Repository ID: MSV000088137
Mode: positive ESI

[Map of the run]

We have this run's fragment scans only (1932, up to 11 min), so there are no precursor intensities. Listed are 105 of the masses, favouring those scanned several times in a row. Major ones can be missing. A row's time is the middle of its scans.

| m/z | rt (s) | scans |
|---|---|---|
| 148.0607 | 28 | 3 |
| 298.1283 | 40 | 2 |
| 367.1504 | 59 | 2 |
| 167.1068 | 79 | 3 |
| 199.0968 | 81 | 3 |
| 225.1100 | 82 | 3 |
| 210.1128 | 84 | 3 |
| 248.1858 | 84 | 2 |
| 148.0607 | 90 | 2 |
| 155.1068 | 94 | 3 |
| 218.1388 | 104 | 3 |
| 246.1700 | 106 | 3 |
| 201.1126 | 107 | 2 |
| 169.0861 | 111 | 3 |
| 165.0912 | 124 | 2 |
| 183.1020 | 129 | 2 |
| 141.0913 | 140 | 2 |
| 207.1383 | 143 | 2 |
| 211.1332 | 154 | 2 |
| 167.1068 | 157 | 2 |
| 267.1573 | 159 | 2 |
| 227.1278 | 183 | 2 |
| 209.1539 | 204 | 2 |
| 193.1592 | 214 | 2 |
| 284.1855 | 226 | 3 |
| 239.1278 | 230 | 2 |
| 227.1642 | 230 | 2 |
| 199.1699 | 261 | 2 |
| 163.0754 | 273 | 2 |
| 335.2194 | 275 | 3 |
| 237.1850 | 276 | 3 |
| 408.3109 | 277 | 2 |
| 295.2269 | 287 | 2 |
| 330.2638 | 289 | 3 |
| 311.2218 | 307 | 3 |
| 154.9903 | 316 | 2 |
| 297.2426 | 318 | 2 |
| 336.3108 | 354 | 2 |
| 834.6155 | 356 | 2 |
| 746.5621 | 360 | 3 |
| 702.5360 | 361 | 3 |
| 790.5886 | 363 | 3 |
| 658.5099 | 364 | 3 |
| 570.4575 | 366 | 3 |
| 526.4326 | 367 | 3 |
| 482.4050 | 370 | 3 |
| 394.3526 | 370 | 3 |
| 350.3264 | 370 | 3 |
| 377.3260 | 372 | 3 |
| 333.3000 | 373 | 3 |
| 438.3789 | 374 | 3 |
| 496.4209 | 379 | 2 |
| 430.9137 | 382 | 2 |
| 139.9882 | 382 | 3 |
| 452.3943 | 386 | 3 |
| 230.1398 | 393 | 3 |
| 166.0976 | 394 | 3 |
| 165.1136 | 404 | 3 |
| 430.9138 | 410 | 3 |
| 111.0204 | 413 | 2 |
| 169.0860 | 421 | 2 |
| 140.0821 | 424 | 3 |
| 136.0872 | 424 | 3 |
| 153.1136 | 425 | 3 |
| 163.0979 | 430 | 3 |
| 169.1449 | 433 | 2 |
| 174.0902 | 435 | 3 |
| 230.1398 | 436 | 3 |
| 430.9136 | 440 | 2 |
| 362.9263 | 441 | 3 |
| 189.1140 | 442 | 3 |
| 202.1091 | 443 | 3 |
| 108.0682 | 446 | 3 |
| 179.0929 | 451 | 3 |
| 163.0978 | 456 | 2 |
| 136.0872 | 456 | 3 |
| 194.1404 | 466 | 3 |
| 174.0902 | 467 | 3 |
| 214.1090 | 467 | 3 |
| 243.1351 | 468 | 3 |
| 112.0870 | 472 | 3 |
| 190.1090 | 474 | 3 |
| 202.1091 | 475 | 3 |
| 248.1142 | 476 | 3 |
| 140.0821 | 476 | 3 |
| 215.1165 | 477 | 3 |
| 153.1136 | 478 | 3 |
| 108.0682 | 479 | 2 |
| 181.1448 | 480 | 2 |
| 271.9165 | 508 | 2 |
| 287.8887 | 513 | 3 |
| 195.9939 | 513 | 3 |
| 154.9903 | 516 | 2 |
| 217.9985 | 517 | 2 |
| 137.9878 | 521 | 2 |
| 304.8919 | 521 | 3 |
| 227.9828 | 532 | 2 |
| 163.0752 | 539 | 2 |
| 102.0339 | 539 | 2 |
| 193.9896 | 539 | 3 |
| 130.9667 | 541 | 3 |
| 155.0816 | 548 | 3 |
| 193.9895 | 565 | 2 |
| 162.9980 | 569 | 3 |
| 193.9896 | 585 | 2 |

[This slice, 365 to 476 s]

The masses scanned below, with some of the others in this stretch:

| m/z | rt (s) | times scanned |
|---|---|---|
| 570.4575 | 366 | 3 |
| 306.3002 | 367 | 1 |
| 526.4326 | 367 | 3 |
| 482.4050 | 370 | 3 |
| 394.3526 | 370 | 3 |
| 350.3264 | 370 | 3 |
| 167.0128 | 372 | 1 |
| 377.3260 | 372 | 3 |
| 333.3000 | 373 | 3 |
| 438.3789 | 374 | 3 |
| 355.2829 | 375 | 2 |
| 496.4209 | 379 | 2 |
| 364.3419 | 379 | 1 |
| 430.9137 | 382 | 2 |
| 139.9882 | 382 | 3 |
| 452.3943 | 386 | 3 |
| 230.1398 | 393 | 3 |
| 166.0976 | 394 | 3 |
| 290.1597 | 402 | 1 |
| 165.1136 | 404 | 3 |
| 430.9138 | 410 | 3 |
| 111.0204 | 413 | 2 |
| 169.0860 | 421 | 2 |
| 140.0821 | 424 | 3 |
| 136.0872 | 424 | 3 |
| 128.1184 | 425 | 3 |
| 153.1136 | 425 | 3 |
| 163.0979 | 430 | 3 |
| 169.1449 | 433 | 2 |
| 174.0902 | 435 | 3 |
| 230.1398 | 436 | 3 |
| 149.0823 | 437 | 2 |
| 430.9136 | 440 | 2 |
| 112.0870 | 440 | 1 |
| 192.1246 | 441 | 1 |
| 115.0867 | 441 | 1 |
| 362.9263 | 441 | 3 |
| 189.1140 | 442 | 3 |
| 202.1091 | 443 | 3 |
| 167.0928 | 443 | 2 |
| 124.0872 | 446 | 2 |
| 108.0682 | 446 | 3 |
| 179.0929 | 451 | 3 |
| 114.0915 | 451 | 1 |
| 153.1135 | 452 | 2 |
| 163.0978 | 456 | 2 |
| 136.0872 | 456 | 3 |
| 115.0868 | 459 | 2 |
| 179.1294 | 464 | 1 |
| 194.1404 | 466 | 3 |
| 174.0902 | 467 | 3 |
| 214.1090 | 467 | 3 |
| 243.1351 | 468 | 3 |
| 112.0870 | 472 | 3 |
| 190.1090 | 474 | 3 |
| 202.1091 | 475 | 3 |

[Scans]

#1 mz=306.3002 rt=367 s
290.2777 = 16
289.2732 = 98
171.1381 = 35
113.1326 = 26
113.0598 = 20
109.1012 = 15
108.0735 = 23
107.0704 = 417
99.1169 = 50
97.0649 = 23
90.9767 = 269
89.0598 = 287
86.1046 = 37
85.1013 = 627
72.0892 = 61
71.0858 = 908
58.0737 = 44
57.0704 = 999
Ion C17H40NO3+, likely [M+NH4]+ of C17H36O3; structure open. Confidence 0.96. Class: Organooxygen compounds.
Fragment ions: m/z 57.0704 C4H9+; m/z 71.0858 C5H11+; m/z 85.1013 C6H13+; m/z 99.1169 C7H15+; m/z 107.0704 C4H11O3+; m/z 289.2732 C17H37O3+ (loss of NH3)
Possible structures for C17H36O3 [M+NH4]+ (probability): 2-(2-tridecoxyethoxy)ethanol, CCCCCCCCCCCCCOCCOCCO (16%); not listed (84%)

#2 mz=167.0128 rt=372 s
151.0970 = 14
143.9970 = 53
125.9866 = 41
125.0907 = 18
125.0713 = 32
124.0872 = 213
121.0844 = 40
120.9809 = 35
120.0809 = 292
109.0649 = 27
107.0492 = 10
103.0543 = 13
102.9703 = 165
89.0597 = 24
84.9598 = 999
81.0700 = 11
Reads as calcium adduct ion (CaC5H7N2O2+). Confidence 0.86.

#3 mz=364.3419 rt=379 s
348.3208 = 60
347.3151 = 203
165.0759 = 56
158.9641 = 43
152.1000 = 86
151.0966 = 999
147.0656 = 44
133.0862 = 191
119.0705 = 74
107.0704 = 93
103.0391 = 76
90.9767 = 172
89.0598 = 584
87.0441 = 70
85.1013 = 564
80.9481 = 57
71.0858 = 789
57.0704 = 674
Ion C20H46NO4+, likely [M+NH4]+ of C20H42O4; structure open. Confidence 0.98. Class: Organooxygen compounds.
Fragment ions: m/z 57.0704 C4H9+; m/z 71.0858 C5H11+; m/z 85.1013 C6H13+; m/z 87.0441 C4H7O2+; m/z 103.0391 C4H7O3+; m/z 107.0704 C4H11O3+; m/z 119.0705 C5H11O3+; m/z 151.0966 C6H15O4+; m/z 347.3151 C20H43O4+ (loss of NH3)
Possible structures for C20H42O4 [M+NH4]+ (probability): 2-[2-(2-tetradecoxyethoxy)ethoxy]ethanol, CCCCCCCCCCCCCCOCCOCCOCCO (44%); not listed (56%)

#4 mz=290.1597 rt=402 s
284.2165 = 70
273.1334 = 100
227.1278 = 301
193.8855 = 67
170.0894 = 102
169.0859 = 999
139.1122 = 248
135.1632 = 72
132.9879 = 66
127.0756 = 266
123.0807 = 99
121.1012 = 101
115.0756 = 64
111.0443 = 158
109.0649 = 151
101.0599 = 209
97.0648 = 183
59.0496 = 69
The ion is C13H24NO6+. Confidence 0.99.
Fragment ions: m/z 59.0496 C3H7O+; m/z 97.0648 C6H9O+; m/z 101.0599 C5H9O2+; m/z 109.0649 C7H9O+; m/z 111.0443 C6H7O2+; m/z 115.0756 C6H11O2+; m/z 121.1012 C9H13+; m/z 123.0807 C8H11O+; m/z 127.0756 C7H11O2+; m/z 139.1122 C9H15O+; m/z 169.0859 C9H13O3+; m/z 227.1278 C12H19O4+ (loss of CH5NO2); m/z 273.1334 C13H21O6+ (loss of NH3)

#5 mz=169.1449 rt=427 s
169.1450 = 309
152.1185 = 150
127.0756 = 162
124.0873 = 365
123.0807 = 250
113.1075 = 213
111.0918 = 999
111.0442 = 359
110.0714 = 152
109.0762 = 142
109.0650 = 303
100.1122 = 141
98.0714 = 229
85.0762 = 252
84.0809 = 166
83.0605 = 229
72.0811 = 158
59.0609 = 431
Ion C8H17N4+, likely [M+H]+ of C8H16N4; structure open. Confidence 0.82.
Fragment ions: m/z 59.0609 C2H7N2+; m/z 72.0811 C4H10N+ (loss of C4H7N3); m/z 83.0605 C4H7N2+ (loss of C4H10N2); m/z 84.0809 C5H10N+ (loss of C3H7N3); m/z 85.0762 C4H9N2+ (loss of C4H8N2); m/z 98.0714 C4H8N3+ (loss of C4H9N); m/z 100.1122 C6H14N+ (loss of C2H3N3); m/z 109.0762 C6H9N2+ (loss of C2H8N2); m/z 110.0714 C5H8N3+ (loss of C3H9N); m/z 111.0918 C6H11N2+ (loss of C2H6N2); m/z 113.1075 C6H13N2+ (loss of C2H4N2); m/z 124.0873 C6H10N3+ (loss of C2H7N); m/z 152.1185 C8H14N3+ (loss of NH3); m/z 169.1450 precursor

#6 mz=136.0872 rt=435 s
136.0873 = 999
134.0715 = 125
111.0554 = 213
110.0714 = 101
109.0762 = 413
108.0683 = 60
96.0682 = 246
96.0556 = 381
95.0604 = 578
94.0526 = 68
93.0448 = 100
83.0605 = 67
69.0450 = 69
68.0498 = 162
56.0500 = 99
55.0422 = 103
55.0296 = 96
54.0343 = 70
The ion is C7H10N3+. Confidence 0.94.
Fragment ions: m/z 54.0343 C3H4N+ (loss of C4H6N2); m/z 55.0296 C2H3N2+ (loss of C5H7N); m/z 56.0500 C3H6N+ (loss of C4H4N2); m/z 68.0498 C4H6N+ (loss of C3H4N2); m/z 69.0450 C3H5N2+ (loss of C4H5N); m/z 83.0605 C4H7N2+ (loss of C3H3N); m/z 93.0448 C5H5N2+ (loss of C2H5N); m/z 94.0526 C5H6N2+•; m/z 95.0604 C5H7N2+ (loss of C2H3N); m/z 96.0556 C4H6N3+ (loss of C3H4); m/z 108.0683 C6H8N2+•; m/z 109.0762 C6H9N2+ (loss of HCN); m/z 110.0714 C5H8N3+ (loss of C2H2); m/z 136.0873 precursor

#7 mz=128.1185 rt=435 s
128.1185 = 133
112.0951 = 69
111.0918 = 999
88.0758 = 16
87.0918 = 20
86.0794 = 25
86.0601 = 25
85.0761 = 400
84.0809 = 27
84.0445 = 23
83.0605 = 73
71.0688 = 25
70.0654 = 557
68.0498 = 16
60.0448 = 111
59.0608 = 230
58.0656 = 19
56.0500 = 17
The ion is C6H14N3+. Confidence 1.00.
Fragment ions: m/z 59.0608 C2H7N2+ (loss of C4H7N); m/z 70.0654 C4H8N+ (loss of C2H6N2); m/z 83.0605 C4H7N2+ (loss of C2H7N); m/z 85.0761 C4H9N2+ (loss of C2H5N); m/z 111.0918 C6H11N2+ (loss of NH3); m/z 128.1185 precursor
Possible structures for C6H13N3 [M+H]+ (probability): 2-(2-methyl-4,5-dihydroimidazol-1-yl)ethanamine, CC1=NCCN1CCN (10%); not listed (90%)

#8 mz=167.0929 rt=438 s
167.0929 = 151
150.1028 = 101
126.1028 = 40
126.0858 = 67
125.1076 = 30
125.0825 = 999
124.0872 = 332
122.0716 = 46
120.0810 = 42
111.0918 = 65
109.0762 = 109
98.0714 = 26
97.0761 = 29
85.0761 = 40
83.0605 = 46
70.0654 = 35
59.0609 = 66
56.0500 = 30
Ion C7H11N4O+, likely [M+H]+ of C7H10N4O; structure open. Confidence 0.93. Class: Organonitrogen compounds.
Fragment ions: m/z 59.0609 C2H7N2+; m/z 83.0605 C4H7N2+ (loss of C3H4N2O); m/z 85.0761 C4H9N2+ (loss of C3H2N2O); m/z 109.0762 C6H9N2+ (loss of CH2N2O); m/z 111.0918 C6H11N2+ (loss of CN2O); m/z 122.0716 C6H8N3+ (loss of CH3NO); m/z 124.0872 C6H10N3+ (loss of HNCO); m/z 125.0825 C5H9N4+ (loss of C2H2O); m/z 167.0929 precursor
Possible structures for C7H10N4O [M+H]+ (probability): CC(=O)Nc1nc(C)nc(C)n1 (in silico) (6%); CC(=O)Nc1nnc(C)c(C)n1 (in silico) (5%); N-[6-(methylamino)pyrimidin-4-yl]acetamide, CNc1cc(NC(C)=O)ncn1 (4%); not listed (85%)

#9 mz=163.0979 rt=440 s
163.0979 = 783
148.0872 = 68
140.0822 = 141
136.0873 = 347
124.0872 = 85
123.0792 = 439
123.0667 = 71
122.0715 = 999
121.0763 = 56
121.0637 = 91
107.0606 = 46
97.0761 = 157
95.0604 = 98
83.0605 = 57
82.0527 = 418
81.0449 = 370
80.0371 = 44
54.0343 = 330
The ion is C8H11N4+. Confidence 1.00.
Fragment ions: m/z 54.0343 C3H4N+; m/z 81.0449 C4H5N2+ (loss of C4H6N2); m/z 83.0605 C4H7N2+ (loss of C4H4N2); m/z 95.0604 C5H7N2+ (loss of C3H4N2); m/z 97.0761 C5H9N2+ (loss of C3H2N2); m/z 107.0606 C6H7N2+ (loss of C2H4N2); m/z 121.0763 C7H9N2+ (loss of CH2N2); m/z 122.0715 C6H8N3+ (loss of C2H3N); m/z 123.0667 C5H7N4+ (loss of C3H4); m/z 123.0792 C6H9N3+•; m/z 124.0872 C6H10N3+ (loss of C2HN); m/z 136.0873 C7H10N3+ (loss of HCN); m/z 163.0979 precursor

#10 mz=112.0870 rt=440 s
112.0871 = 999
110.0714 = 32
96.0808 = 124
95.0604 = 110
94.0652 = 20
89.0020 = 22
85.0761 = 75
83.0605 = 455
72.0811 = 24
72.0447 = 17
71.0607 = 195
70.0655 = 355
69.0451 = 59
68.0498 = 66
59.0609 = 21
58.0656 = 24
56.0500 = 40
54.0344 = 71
The ion is C5H10N3+. Confidence 1.00.
Fragment ions: m/z 54.0344 C3H4N+ (loss of C2H6N2); m/z 56.0500 C3H6N+ (loss of C2H4N2); m/z 58.0656 C3H8N+ (loss of C2H2N2); m/z 59.0609 C2H7N2+ (loss of C3H3N); m/z 68.0498 C4H6N+ (loss of CH4N2); m/z 69.0451 C3H5N2+ (loss of C2H5N); m/z 70.0655 C4H8N+ (loss of CH2N2); m/z 71.0607 C3H7N2+ (loss of C2H3N); m/z 72.0811 C4H10N+ (loss of CN2); m/z 83.0605 C4H7N2+ (loss of CH3N); m/z 85.0761 C4H9N2+ (loss of HCN); m/z 95.0604 C5H7N2+ (loss of NH3); m/z 112.0871 precursor

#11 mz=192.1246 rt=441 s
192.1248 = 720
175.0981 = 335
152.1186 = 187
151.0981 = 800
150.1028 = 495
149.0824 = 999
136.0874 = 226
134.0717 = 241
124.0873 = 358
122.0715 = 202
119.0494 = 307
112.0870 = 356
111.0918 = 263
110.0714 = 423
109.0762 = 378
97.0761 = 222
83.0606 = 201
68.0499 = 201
Ion formula probably C9H14N5+. Confidence 0.88.
Fragment ions: m/z 68.0499 C4H6N+; m/z 83.0606 C4H7N2+; m/z 97.0761 C5H9N2+ (loss of C4H5N3); m/z 109.0762 C6H9N2+ (loss of C3H5N3); m/z 110.0714 C5H8N3+ (loss of C4H6N2); m/z 111.0918 C6H11N2+ (loss of C3H3N3); m/z 112.0870 C5H10N3+ (loss of C4H4N2); m/z 122.0715 C6H8N3+ (loss of C3H6N2); m/z 124.0873 C6H10N3+ (loss of C3H4N2); m/z 134.0717 C7H8N3+ (loss of C2H6N2); m/z 136.0874 C7H10N3+ (loss of C2H4N2); m/z 149.0824 C7H9N4+ (loss of C2H5N); m/z 150.1028 C8H12N3+ (loss of CH2N2); m/z 151.0981 C7H11N4+ (loss of C2H3N); m/z 152.1186 C8H14N3+ (loss of CN2); m/z 175.0981 C9H11N4+ (loss of NH3); m/z 192.1248 precursor

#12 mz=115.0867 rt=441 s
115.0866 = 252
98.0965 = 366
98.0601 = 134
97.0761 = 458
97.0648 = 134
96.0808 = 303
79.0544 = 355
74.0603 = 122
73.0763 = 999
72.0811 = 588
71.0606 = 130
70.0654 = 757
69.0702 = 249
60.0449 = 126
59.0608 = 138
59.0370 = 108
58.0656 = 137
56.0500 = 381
Ion C5H11N2O+, likely [M+H]+ of C5H10N2O; structure open. Confidence 0.89.
Fragment ions: m/z 56.0500 C3H6N+ (loss of C2H5NO); m/z 58.0656 C3H8N+ (loss of C2H3NO); m/z 59.0608 C2H7N2+ (loss of C3H4O); m/z 60.0449 C2H6NO+ (loss of C3H5N); m/z 70.0654 C4H8N+ (loss of CH3NO); m/z 71.0606 C3H7N2+ (loss of C2H4O); m/z 72.0811 C4H10N+ (loss of HNCO); m/z 73.0763 C3H9N2+ (loss of C2H2O); m/z 74.0603 C3H8NO+ (loss of C2H3N); m/z 97.0761 C5H9N2+ (loss of H2O); m/z 98.0601 C5H8NO+ (loss of NH3); m/z 115.0866 precursor

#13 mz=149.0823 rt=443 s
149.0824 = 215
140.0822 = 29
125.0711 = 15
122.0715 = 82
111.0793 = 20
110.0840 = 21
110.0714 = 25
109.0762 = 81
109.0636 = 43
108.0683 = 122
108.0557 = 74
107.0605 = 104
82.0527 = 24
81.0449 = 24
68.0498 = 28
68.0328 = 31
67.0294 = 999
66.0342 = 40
The ion is C7H9N4+. Confidence 1.00.
Fragment ions: m/z 67.0294 C3H3N2+ (loss of C4H6N2); m/z 107.0605 C6H7N2+ (loss of CH2N2); m/z 108.0557 C5H6N3+ (loss of C2H3N); m/z 108.0683 C6H8N2+•; m/z 109.0762 C6H9N2+ (loss of CN2); m/z 122.0715 C6H8N3+ (loss of HCN); m/z 149.0824 precursor

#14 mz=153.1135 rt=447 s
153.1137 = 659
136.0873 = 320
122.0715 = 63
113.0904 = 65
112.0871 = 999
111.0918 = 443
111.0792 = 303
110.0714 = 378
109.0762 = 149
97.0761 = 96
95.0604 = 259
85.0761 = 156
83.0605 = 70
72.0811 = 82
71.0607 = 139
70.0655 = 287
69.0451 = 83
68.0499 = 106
The ion is C7H13N4+. Confidence 1.00.
Fragment ions: m/z 68.0499 C4H6N+ (loss of C3H7N3); m/z 69.0451 C3H5N2+ (loss of C4H8N2); m/z 70.0655 C4H8N+ (loss of C3H5N3); m/z 71.0607 C3H7N2+ (loss of C4H6N2); m/z 72.0811 C4H10N+ (loss of C3H3N3); m/z 83.0605 C4H7N2+ (loss of C3H6N2); m/z 85.0761 C4H9N2+ (loss of C3H4N2); m/z 95.0604 C5H7N2+ (loss of C2H6N2); m/z 97.0761 C5H9N2+ (loss of C2H4N2); m/z 109.0762 C6H9N2+ (loss of CH4N2); m/z 110.0714 C5H8N3+ (loss of C2H5N); m/z 111.0918 C6H11N2+ (loss of CH2N2); m/z 112.0871 C5H10N3+ (loss of C2H3N); m/z 122.0715 C6H8N3+ (loss of CH5N); m/z 136.0873 C7H10N3+ (loss of NH3); m/z 153.1137 precursor

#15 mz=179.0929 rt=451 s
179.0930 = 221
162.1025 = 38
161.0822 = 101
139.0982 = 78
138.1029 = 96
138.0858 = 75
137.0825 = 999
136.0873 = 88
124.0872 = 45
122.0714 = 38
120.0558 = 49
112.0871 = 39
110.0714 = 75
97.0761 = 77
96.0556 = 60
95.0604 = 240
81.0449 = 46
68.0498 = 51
The ion is C8H11N4O+. Confidence 0.96.
Fragment ions: m/z 68.0498 C4H6N+; m/z 81.0449 C4H5N2+ (loss of C4H6N2O); m/z 95.0604 C5H7N2+ (loss of C3H4N2O); m/z 96.0556 C4H6N3+ (loss of C4H5NO); m/z 97.0761 C5H9N2+ (loss of C3H2N2O); m/z 110.0714 C5H8N3+ (loss of C3H3NO); m/z 120.0558 C6H6N3+ (loss of C2H5NO); m/z 124.0872 C6H10N3+ (loss of C2HNO); m/z 136.0873 C7H10N3+ (loss of HNCO); m/z 137.0825 C6H9N4+ (loss of C2H2O); m/z 161.0822 C8H9N4+ (loss of H2O); m/z 179.0930 precursor

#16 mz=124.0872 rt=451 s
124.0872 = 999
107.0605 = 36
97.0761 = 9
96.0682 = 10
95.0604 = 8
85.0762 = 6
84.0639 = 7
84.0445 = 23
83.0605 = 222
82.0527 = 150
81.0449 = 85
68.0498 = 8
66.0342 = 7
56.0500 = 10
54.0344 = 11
The ion is C6H10N3+. Confidence 1.00.
Fragment ions: m/z 54.0344 C3H4N+ (loss of C3H6N2); m/z 56.0500 C3H6N+ (loss of C3H4N2); m/z 81.0449 C4H5N2+ (loss of C2H5N); m/z 83.0605 C4H7N2+ (loss of C2H3N); m/z 107.0605 C6H7N2+ (loss of NH3); m/z 124.0872 precursor

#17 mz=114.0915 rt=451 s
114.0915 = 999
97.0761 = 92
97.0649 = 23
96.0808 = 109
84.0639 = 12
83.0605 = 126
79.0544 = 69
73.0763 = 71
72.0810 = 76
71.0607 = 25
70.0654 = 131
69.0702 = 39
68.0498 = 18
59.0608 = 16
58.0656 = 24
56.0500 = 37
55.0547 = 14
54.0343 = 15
The ion is C6H12NO+. Confidence 1.00.
Fragment ions: m/z 54.0343 C3H4N+ (loss of C3H8O); m/z 55.0547 C4H7+ (loss of C2H5NO); m/z 56.0500 C3H6N+ (loss of C3H6O); m/z 58.0656 C3H8N+ (loss of C3H4O); m/z 68.0498 C4H6N+ (loss of C2H6O); m/z 69.0702 C5H9+ (loss of CH3NO); m/z 70.0654 C4H8N+ (loss of C2H4O); m/z 72.0810 C4H10N+ (loss of C2H2O); m/z 79.0544 C6H7+ (loss of H2O + NH3); m/z 96.0808 C6H10N+ (loss of H2O); m/z 97.0649 C6H9O+ (loss of NH3); m/z 114.0915 precursor

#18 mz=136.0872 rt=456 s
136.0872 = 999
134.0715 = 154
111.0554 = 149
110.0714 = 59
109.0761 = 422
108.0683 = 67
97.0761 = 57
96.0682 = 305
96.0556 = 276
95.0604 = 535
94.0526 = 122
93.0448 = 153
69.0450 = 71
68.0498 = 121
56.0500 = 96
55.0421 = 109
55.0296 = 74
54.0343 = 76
The ion is C7H10N3+. Confidence 0.94.
Fragment ions: m/z 54.0343 C3H4N+ (loss of C4H6N2); m/z 55.0296 C2H3N2+ (loss of C5H7N); m/z 56.0500 C3H6N+ (loss of C4H4N2); m/z 68.0498 C4H6N+ (loss of C3H4N2); m/z 69.0450 C3H5N2+ (loss of C4H5N); m/z 93.0448 C5H5N2+ (loss of C2H5N); m/z 94.0526 C5H6N2+•; m/z 95.0604 C5H7N2+ (loss of C2H3N); m/z 96.0556 C4H6N3+ (loss of C3H4); m/z 97.0761 C5H9N2+ (loss of C2HN); m/z 108.0683 C6H8N2+•; m/z 109.0761 C6H9N2+ (loss of HCN); m/z 110.0714 C5H8N3+ (loss of C2H2); m/z 136.0872 precursor

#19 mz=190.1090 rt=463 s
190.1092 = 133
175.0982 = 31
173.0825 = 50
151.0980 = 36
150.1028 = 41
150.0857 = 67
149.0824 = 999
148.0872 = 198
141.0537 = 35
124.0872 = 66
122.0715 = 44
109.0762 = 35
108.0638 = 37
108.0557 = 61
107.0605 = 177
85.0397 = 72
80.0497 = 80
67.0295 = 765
The ion is C9H12N5+. Confidence 0.99.
Fragment ions: m/z 67.0295 C3H3N2+; m/z 80.0497 C5H6N+; m/z 107.0605 C6H7N2+ (loss of C3H5N3); m/z 108.0557 C5H6N3+ (loss of C4H6N2); m/z 122.0715 C6H8N3+ (loss of C3H4N2); m/z 124.0872 C6H10N3+ (loss of C3H2N2); m/z 148.0872 C8H10N3+ (loss of CH2N2); m/z 149.0824 C7H9N4+ (loss of C2H3N); m/z 150.1028 C8H12N3+ (loss of CN2); m/z 173.0825 C9H9N4+ (loss of NH3); m/z 190.1092 precursor

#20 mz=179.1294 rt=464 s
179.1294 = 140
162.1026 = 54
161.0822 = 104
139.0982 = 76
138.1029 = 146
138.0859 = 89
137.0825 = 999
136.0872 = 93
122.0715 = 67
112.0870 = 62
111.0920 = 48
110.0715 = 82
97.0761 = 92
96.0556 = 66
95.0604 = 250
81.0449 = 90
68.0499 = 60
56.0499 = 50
The ion is C9H15N4+. Confidence 1.00.
Fragment ions: m/z 56.0499 C3H6N+; m/z 68.0499 C4H6N+; m/z 81.0449 C4H5N2+ (loss of C5H10N2); m/z 95.0604 C5H7N2+ (loss of C4H8N2); m/z 96.0556 C4H6N3+ (loss of C5H9N); m/z 97.0761 C5H9N2+ (loss of C4H6N2); m/z 110.0715 C5H8N3+ (loss of C4H7N); m/z 111.0920 C6H11N2+ (loss of C3H4N2); m/z 112.0870 C5H10N3+ (loss of C4H5N); m/z 122.0715 C6H8N3+ (loss of C3H7N); m/z 136.0872 C7H10N3+ (loss of C2H5N); m/z 137.0825 C6H9N4+ (loss of C3H6); m/z 138.1029 C7H12N3+ (loss of C2H3N); m/z 139.0982 C6H11N4+ (loss of C3H4); m/z 162.1026 C9H12N3+ (loss of NH3); m/z 179.1294 precursor

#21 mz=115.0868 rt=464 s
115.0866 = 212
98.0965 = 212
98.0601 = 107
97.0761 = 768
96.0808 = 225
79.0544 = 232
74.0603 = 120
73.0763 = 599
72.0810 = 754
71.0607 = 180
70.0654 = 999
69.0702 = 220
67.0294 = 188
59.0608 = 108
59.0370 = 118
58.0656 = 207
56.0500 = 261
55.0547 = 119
Ion C5H11N2O+, likely [M+H]+ of C5H10N2O; structure open. Confidence 0.90.
Fragment ions: m/z 55.0547 C4H7+ (loss of CH4N2O); m/z 56.0500 C3H6N+ (loss of C2H5NO); m/z 58.0656 C3H8N+ (loss of C2H3NO); m/z 59.0608 C2H7N2+ (loss of C3H4O); m/z 67.0294 C3H3N2+; m/z 70.0654 C4H8N+ (loss of CH3NO); m/z 71.0607 C3H7N2+ (loss of C2H4O); m/z 72.0810 C4H10N+ (loss of HNCO); m/z 73.0763 C3H9N2+ (loss of C2H2O); m/z 74.0603 C3H8NO+ (loss of C2H3N); m/z 97.0761 C5H9N2+ (loss of H2O); m/z 98.0601 C5H8NO+ (loss of NH3); m/z 115.0866 precursor

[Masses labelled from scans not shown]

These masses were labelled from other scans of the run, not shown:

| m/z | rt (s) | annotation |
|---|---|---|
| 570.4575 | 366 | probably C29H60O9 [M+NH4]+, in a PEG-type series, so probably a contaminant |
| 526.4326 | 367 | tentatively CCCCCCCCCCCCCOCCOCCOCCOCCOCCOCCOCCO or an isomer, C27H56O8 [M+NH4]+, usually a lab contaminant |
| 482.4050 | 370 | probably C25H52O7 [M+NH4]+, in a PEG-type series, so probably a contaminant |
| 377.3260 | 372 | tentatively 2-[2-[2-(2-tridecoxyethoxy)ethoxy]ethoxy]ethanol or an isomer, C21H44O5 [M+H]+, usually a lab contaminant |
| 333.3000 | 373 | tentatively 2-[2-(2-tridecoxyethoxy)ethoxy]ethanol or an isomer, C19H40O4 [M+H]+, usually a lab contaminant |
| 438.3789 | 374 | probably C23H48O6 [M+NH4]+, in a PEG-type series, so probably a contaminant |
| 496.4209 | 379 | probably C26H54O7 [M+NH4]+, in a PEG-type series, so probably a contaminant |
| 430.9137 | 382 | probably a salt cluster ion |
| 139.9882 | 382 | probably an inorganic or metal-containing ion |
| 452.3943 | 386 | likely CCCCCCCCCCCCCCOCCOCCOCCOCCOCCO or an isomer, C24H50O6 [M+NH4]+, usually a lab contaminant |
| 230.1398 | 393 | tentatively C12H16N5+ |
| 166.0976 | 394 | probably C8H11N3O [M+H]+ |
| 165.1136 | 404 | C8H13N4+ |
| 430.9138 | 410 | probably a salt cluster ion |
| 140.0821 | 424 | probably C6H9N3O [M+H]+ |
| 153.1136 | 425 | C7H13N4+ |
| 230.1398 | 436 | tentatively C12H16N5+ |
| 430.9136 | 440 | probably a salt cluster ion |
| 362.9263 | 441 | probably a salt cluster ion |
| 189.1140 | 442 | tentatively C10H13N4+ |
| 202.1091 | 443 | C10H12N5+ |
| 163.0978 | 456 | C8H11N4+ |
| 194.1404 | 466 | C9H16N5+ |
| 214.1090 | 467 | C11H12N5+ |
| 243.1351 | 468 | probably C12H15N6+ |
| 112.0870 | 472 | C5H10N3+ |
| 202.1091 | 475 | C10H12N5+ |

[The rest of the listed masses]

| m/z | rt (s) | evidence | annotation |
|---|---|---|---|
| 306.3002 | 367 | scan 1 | probably C17H36O3 [M+NH4]+, in a PEG-type series, so probably a contaminant |
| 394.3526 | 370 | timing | probably [M+NH4]+ of the molecule that gives 377.3260 (C21H44O5), usually a lab contaminant |
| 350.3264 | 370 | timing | probably [M+NH4]+ of the molecule that gives 333.3000 (tentatively 2-[2-(2-tridecoxyethoxy)ethoxy]ethanol or an isomer), usually a lab contaminant |
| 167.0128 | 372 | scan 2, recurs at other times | probably a calcium adduct ion (perhaps background, or a peak's tail) |
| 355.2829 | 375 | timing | probably [M+Na]+ of the molecule that gives 333.3000 (tentatively 2-[2-(2-tridecoxyethoxy)ethoxy]ethanol or an isomer), usually a lab contaminant |
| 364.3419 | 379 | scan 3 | probably C20H42O4 [M+NH4]+, in a PEG-type series, so probably a contaminant |
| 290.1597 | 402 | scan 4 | C13H24NO6+ |
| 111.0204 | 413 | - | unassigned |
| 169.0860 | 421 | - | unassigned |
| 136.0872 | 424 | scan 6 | C7H10N3+ |
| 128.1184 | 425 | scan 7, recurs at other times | C6H14N3+ (perhaps background, or a peak's tail) |
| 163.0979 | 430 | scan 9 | C8H11N4+ |
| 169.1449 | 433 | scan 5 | probably C8H16N4 [M+H]+ |
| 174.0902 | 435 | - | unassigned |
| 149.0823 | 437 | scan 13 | C7H9N4+ |
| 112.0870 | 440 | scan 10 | C5H10N3+ |
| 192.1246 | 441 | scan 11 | tentatively C9H14N5+ |
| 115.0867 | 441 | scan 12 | probably C5H10N2O [M+H]+ |
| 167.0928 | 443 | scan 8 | probably C7H10N4O [M+H]+ |
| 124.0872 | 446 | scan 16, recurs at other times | C6H10N3+ (perhaps background, or a peak's tail) |
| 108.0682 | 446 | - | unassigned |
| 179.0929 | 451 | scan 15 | C8H11N4O+ |
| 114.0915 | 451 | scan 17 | C6H12NO+ |
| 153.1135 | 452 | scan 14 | C7H13N4+ |
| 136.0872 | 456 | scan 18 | C7H10N3+ |
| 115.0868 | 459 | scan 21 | probably C5H10N2O [M+H]+ |
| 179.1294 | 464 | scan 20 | C9H15N4+ |
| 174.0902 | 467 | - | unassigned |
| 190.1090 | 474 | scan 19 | C9H12N5+ |

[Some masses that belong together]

- At 372 s, 2 masses probably come from one molecule, tentatively 2-[2-[2-(2-tridecoxyethoxy)ethoxy]ethoxy]ethanol or an isomer (C21H44O5), usually a lab contaminant: 377.3260 [M+H]+ and 394.3526 [M+NH4]+.
- At 373 s, 3 masses probably come from one molecule, tentatively 2-[2-(2-tridecoxyethoxy)ethoxy]ethanol or an isomer (C19H40O4), usually a lab contaminant: 333.3000 [M+H]+, 355.2829 [M+Na]+ and 350.3264 [M+NH4]+.